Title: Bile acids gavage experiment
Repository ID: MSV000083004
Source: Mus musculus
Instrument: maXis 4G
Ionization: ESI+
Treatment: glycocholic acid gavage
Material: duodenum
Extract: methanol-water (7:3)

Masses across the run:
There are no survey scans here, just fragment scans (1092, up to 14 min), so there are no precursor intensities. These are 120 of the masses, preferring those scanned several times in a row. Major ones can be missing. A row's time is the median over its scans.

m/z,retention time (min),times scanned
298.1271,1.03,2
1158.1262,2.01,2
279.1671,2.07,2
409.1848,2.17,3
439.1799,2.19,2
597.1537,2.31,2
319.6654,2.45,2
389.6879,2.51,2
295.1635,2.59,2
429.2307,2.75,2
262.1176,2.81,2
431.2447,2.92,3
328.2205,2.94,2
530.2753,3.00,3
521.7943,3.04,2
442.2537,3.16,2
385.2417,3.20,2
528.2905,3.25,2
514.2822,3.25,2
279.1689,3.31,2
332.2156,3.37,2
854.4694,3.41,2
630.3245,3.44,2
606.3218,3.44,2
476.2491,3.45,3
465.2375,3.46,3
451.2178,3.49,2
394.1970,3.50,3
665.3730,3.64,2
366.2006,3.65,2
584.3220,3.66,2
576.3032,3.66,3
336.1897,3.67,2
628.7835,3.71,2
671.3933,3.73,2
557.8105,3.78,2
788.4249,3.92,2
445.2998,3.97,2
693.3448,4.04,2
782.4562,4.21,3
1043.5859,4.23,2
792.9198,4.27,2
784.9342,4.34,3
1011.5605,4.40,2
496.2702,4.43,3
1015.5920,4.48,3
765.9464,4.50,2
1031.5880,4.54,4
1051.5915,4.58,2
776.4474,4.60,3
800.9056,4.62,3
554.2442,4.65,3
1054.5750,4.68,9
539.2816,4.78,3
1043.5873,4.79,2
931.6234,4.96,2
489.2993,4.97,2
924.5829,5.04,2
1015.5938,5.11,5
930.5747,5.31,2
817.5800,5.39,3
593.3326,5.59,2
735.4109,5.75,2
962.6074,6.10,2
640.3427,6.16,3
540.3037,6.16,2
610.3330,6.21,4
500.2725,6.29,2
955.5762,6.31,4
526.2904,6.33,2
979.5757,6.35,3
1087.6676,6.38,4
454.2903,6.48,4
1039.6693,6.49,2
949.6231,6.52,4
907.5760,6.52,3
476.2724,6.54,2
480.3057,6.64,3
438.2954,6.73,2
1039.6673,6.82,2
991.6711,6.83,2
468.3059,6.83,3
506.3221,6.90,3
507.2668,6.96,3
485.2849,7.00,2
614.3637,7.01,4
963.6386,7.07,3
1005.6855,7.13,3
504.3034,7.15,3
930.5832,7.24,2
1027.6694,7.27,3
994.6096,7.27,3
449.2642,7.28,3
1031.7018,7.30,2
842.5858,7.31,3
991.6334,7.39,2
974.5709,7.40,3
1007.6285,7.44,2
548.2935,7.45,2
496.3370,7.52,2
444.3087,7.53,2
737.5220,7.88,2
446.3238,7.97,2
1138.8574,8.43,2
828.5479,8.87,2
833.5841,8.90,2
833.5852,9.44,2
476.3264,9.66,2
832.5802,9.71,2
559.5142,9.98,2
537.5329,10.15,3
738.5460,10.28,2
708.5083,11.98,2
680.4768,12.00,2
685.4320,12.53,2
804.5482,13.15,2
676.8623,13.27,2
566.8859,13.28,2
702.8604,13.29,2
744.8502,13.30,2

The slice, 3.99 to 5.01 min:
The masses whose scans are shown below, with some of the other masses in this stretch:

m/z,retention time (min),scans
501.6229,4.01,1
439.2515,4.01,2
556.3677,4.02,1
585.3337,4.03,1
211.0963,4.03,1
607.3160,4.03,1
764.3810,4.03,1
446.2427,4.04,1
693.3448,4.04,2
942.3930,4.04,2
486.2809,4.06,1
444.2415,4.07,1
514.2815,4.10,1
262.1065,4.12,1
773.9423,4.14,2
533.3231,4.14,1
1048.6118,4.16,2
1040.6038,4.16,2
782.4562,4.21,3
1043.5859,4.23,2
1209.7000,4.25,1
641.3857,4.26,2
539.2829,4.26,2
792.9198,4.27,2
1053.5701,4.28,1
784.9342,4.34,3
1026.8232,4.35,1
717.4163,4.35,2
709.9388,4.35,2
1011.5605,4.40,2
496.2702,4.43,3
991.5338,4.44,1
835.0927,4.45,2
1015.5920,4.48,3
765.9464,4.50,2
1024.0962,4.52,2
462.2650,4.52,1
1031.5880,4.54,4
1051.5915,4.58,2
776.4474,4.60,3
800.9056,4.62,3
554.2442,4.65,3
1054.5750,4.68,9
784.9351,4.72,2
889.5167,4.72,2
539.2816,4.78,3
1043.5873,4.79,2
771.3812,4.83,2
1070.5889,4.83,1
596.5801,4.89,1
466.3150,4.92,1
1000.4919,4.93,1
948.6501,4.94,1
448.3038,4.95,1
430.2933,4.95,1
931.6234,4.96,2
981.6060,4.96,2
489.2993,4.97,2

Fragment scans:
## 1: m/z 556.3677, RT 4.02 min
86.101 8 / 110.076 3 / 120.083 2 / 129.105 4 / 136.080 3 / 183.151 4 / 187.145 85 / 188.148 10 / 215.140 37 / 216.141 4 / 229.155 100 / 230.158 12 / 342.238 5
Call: Likely formula C27H49N5O7 ([M+H]+, ion C27H50N5O7+). Likely class: Polypeptides.
Peaks:
- 342.238 = C17H32N3O4+
- 229.155 = C11H21N2O3+
- 215.140 = C10H19N2O3+
- 187.145 = C9H19N2O2+

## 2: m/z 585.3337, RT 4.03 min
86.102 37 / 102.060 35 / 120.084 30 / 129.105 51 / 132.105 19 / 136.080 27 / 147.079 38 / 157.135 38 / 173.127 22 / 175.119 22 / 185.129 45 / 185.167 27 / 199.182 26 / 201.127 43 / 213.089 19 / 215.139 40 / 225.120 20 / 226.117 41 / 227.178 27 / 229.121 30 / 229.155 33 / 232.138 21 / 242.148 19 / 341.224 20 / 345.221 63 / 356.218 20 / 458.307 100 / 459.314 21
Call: Unknown.

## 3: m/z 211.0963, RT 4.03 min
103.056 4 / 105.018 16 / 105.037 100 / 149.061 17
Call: Ion formula probably C11H15O4+. A better scan would help confirm this. Some main peaks are unassigned, so the spectrum may be mixed.

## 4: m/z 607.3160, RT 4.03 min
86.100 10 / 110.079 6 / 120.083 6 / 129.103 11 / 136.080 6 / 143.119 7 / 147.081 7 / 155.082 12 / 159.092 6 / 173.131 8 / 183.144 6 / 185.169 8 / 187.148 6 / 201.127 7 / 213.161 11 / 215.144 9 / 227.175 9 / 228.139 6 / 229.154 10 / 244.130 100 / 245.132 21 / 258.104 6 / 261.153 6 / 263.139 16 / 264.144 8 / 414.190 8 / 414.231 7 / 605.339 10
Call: Fragments with one fitting formula: 159.092 C10H11N2+, 155.082 C7H11N2O2+, 143.119 C7H15N2O+.

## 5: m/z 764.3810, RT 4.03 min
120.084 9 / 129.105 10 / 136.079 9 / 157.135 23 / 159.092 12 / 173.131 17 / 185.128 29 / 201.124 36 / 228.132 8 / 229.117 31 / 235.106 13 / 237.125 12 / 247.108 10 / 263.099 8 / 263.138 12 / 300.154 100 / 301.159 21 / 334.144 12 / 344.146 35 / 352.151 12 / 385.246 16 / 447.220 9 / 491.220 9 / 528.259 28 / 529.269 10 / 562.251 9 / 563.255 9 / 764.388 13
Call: Fragments with one fitting formula: 159.092 C10H11N2+.

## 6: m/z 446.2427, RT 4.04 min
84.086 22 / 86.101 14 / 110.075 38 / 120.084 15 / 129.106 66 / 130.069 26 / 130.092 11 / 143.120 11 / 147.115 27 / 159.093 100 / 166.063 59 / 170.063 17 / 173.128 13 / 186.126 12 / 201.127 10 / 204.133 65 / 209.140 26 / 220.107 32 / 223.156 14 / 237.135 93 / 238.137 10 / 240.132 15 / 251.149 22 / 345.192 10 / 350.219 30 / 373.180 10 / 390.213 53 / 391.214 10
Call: Fragments with one fitting formula: 173.128 C8H17N2O2+.

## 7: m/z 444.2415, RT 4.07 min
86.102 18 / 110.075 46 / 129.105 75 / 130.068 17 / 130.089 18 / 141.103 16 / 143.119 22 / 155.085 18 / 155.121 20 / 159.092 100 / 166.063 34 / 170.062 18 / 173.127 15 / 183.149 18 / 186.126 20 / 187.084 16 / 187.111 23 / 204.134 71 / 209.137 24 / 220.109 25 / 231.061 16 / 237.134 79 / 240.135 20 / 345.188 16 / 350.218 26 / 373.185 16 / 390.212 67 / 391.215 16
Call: Precursor loses 3 H2O to 390.212. Fragments with one fitting formula: 155.085 C12H11+.

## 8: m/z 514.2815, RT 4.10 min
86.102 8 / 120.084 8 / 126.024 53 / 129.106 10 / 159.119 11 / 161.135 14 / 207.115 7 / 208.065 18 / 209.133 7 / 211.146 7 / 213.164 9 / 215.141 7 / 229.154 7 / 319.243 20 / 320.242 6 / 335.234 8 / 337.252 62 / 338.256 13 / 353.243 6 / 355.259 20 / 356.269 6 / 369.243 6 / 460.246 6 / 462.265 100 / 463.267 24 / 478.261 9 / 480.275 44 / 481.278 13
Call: Composition C26H44NO7S+; not identified further. A better scan would help confirm this.

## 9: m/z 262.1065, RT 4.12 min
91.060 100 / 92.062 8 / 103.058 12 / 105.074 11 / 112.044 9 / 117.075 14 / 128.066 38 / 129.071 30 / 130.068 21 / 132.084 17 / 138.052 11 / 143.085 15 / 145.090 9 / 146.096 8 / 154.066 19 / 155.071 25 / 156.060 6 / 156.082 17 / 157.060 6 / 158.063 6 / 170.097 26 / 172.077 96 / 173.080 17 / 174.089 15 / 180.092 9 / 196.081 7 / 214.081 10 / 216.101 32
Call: Precursor loses CH2O2 to 216.101. Fragments with one fitting formula: 170.097 C12H12N+, 155.071 C8H11O3+, 146.096 C10H12N+.

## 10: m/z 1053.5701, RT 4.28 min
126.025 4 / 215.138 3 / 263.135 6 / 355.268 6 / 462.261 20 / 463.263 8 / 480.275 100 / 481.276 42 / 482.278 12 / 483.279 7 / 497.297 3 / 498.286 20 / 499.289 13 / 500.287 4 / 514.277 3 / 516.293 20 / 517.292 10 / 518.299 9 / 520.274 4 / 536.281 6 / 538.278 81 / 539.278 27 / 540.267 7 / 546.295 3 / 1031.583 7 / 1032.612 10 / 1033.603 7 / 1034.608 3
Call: Ion formula probably C52H90N2NaO14S2+.
Peaks:
- 518.299 = C22H48NO10S+
- 462.261 = C27H37NNaO4+
- 355.268 = C21H39O2S+
- 263.135 = C12H20N2NaO3+

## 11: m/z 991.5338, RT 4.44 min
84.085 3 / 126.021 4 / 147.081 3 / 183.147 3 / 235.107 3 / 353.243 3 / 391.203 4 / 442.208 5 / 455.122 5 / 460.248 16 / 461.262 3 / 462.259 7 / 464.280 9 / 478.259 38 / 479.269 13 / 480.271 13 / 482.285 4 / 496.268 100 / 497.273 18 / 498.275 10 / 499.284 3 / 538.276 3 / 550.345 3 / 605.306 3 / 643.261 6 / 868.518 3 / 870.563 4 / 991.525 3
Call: Composition C52H83N2O12S2+; not identified further. Another ion of the same compound would help confirm this.
Peaks:
- 643.261 = C31H47O10S2+
- 482.285 = C36H36N+
- 464.280 = C29H38NO4+
- 460.248 = C29H34NO4+

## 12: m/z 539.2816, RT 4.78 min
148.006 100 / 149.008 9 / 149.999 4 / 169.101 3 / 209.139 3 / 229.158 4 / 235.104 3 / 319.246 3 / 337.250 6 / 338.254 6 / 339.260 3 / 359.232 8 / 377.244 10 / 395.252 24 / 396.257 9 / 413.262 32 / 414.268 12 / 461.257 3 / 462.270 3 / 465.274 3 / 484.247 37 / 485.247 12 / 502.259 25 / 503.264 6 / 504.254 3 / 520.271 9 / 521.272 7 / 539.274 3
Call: [M+Na]+ of C26H45NO7S; probably Taurocholic acid, CC(CCC(=O)NCCS(=O)(=O)O)C1CCC2C3C(O)CC4CC(O)CCC4(C)C3CC(O)C12C or a near isomer. The selected precursor is its M+1 isotope peak.

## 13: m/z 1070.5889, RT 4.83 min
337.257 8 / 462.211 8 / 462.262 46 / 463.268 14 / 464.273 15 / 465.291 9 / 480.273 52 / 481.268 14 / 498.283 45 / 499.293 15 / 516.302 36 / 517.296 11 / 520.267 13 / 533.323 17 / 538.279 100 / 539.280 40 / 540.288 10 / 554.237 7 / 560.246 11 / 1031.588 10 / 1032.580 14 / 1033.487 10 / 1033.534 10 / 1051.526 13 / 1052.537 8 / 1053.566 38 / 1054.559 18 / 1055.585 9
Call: Ion formula probably C52H93N3NaO14S2+. Another ion of the same compound would help confirm this.

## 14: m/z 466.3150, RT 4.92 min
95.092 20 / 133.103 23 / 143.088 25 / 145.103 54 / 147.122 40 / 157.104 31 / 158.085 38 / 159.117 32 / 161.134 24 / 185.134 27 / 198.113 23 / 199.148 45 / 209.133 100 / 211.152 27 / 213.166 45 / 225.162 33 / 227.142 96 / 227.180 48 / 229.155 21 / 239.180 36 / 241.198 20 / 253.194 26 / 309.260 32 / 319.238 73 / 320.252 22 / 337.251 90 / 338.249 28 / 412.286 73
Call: Composition C26H44NO6+; not identified further. Another ion of the same compound would help confirm this.

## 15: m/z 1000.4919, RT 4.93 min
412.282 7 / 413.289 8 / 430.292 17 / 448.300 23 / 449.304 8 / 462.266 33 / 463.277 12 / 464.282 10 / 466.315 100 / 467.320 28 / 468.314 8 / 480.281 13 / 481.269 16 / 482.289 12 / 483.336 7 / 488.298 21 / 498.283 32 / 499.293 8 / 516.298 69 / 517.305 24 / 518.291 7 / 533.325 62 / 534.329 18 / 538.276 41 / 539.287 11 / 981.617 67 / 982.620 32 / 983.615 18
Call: Likely formula C21H37N3O8S ([2M+NH4]+, ion C42H78N7O16S2+). Another ion of the same compound would help confirm this.

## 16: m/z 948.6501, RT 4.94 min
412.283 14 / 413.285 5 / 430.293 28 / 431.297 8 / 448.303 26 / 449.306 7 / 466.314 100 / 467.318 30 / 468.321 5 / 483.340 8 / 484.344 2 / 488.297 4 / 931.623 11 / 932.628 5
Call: Tentatively glycocholic acid, CC(CCC(=O)NCC(=O)O)C1CCC2C3C(O)CC4CC(O)CCC4(C)C3CC(O)C12C (C26H43NO6, [2M+NH4]+). Another ion of the same compound would help confirm this.
Peaks:
- 931.623 = C52H87N2O12+ (NH3 lost)
- 412.283 = C23H40O6+•

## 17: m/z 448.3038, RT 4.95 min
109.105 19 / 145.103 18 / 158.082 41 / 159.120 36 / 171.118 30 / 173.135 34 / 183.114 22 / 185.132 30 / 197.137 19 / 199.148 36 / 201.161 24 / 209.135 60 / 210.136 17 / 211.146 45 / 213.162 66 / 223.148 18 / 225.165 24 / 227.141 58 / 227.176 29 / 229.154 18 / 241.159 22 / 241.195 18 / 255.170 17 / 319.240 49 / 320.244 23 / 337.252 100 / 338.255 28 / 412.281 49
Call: Appears at about the same time as scan 16, and together they fit one molecule, C26H43NO6, as [2M+NH4]+ there and [M+H-H2O]+ here. That would make the ion C26H42NO5+.

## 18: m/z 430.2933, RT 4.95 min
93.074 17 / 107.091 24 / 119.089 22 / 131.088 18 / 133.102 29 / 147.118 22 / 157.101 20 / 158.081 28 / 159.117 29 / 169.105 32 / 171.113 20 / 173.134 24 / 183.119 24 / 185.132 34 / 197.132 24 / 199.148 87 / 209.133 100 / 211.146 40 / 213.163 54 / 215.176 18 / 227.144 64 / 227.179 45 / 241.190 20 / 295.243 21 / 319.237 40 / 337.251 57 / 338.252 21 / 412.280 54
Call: Comes out with scan 16, and together they fit one molecule, C26H43NO6, as [2M+NH4]+ there and [M+H-2H2O]+ here. The ion is then C26H40NO4+.

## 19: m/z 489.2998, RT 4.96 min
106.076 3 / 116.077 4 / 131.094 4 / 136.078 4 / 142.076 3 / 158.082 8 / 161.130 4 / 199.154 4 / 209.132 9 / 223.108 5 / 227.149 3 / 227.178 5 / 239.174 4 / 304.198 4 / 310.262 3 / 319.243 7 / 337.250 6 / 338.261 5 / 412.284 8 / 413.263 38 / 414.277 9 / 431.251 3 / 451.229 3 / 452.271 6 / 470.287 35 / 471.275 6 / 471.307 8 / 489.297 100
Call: Ion formula probably C26H43NNaO6+. The selected precursor is its M+1 isotope peak.

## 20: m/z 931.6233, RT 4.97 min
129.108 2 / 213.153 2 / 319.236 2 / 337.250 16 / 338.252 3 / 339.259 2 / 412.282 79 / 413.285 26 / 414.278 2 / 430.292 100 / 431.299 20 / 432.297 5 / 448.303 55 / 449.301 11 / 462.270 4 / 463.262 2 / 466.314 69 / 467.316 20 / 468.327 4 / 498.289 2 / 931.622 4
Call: Appears at about the same time as scan 16, and together they fit one molecule, C26H43NO6, as [2M+NH4]+ there and [2M+H]+ here. So this ion is probably C52H87N2O12+.
Peaks:
- 931.622 = precursor
- 462.270 = C22H40NO9+
- 449.301 = C25H41N2O5+
- 431.299 = C23H43O7+
- 412.282 = C23H40O6+•

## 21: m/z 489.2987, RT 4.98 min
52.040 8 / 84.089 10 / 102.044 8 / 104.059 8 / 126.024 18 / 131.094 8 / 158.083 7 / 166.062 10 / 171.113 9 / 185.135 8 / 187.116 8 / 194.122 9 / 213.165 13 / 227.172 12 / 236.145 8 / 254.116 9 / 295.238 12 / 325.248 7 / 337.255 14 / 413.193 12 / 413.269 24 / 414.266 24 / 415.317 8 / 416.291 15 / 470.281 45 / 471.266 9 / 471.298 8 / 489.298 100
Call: Ion formula probably C26H43NNaO6+. The selected precursor is its M+1 isotope peak.

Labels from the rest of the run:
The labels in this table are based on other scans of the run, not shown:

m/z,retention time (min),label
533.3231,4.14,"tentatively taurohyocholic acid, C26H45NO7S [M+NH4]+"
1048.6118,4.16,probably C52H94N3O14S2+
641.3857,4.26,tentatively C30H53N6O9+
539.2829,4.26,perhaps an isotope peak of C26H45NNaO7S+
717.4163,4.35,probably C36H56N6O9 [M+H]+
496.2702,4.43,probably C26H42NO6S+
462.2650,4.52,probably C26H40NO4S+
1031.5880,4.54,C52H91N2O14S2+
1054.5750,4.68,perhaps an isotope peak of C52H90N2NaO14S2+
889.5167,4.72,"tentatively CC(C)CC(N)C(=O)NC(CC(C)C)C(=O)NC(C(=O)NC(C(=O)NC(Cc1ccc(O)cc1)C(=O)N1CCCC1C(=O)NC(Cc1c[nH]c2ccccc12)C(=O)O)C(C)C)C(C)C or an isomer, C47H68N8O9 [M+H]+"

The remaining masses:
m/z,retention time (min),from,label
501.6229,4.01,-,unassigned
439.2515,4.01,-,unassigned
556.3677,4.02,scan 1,probably C27H49N5O7 [M+H]+
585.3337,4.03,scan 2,unassigned
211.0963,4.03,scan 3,tentatively C11H15O4+ (the spectrum may be mixed)
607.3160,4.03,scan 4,unassigned
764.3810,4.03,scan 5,unassigned
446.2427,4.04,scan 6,unassigned
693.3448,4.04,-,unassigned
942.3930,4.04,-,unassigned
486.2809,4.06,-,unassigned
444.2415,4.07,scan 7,unassigned
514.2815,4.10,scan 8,probably C26H44NO7S+
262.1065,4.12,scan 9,unassigned
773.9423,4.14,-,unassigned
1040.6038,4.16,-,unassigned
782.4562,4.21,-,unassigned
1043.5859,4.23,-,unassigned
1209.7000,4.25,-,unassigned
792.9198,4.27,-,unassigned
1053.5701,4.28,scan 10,tentatively C52H90N2NaO14S2+
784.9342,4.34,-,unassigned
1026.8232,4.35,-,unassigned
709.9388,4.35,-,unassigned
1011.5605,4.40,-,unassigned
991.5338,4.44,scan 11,probably C52H83N2O12S2+
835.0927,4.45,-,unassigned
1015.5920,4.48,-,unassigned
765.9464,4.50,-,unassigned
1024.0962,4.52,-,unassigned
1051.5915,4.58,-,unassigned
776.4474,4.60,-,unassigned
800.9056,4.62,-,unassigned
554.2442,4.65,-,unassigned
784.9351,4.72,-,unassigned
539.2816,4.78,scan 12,perhaps an isotope peak of C26H45NNaO7S+
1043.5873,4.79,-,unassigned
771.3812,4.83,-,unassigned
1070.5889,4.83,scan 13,tentatively C52H93N3NaO14S2+
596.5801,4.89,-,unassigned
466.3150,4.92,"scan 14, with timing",probably [M+H]+ of the molecule that gives 948.6501 (tentatively glycocholic acid)
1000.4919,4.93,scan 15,probably C21H37N3O8S [2M+NH4]+
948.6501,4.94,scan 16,"tentatively glycocholic acid, C26H43NO6 [2M+NH4]+"
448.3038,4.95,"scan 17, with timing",probably [M+H-H2O]+ of the molecule that gives 948.6501 (tentatively glycocholic acid)
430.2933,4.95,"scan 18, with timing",probably [M+H-2H2O]+ of the molecule that gives 948.6501 (tentatively glycocholic acid)
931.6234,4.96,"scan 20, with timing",probably [2M+H]+ of the molecule that gives 948.6501 (tentatively glycocholic acid)
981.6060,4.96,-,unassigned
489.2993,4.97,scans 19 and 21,perhaps an isotope peak of C26H43NNaO6+

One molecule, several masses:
- At 4.94 min, 5 masses probably come from one molecule, tentatively glycocholic acid (C26H43NO6): 948.6501 [2M+NH4]+, 466.3150 [M+H]+, 448.3038 [M+H-H2O]+, 430.2933 [M+H-2H2O]+ and 931.6234 [2M+H]+.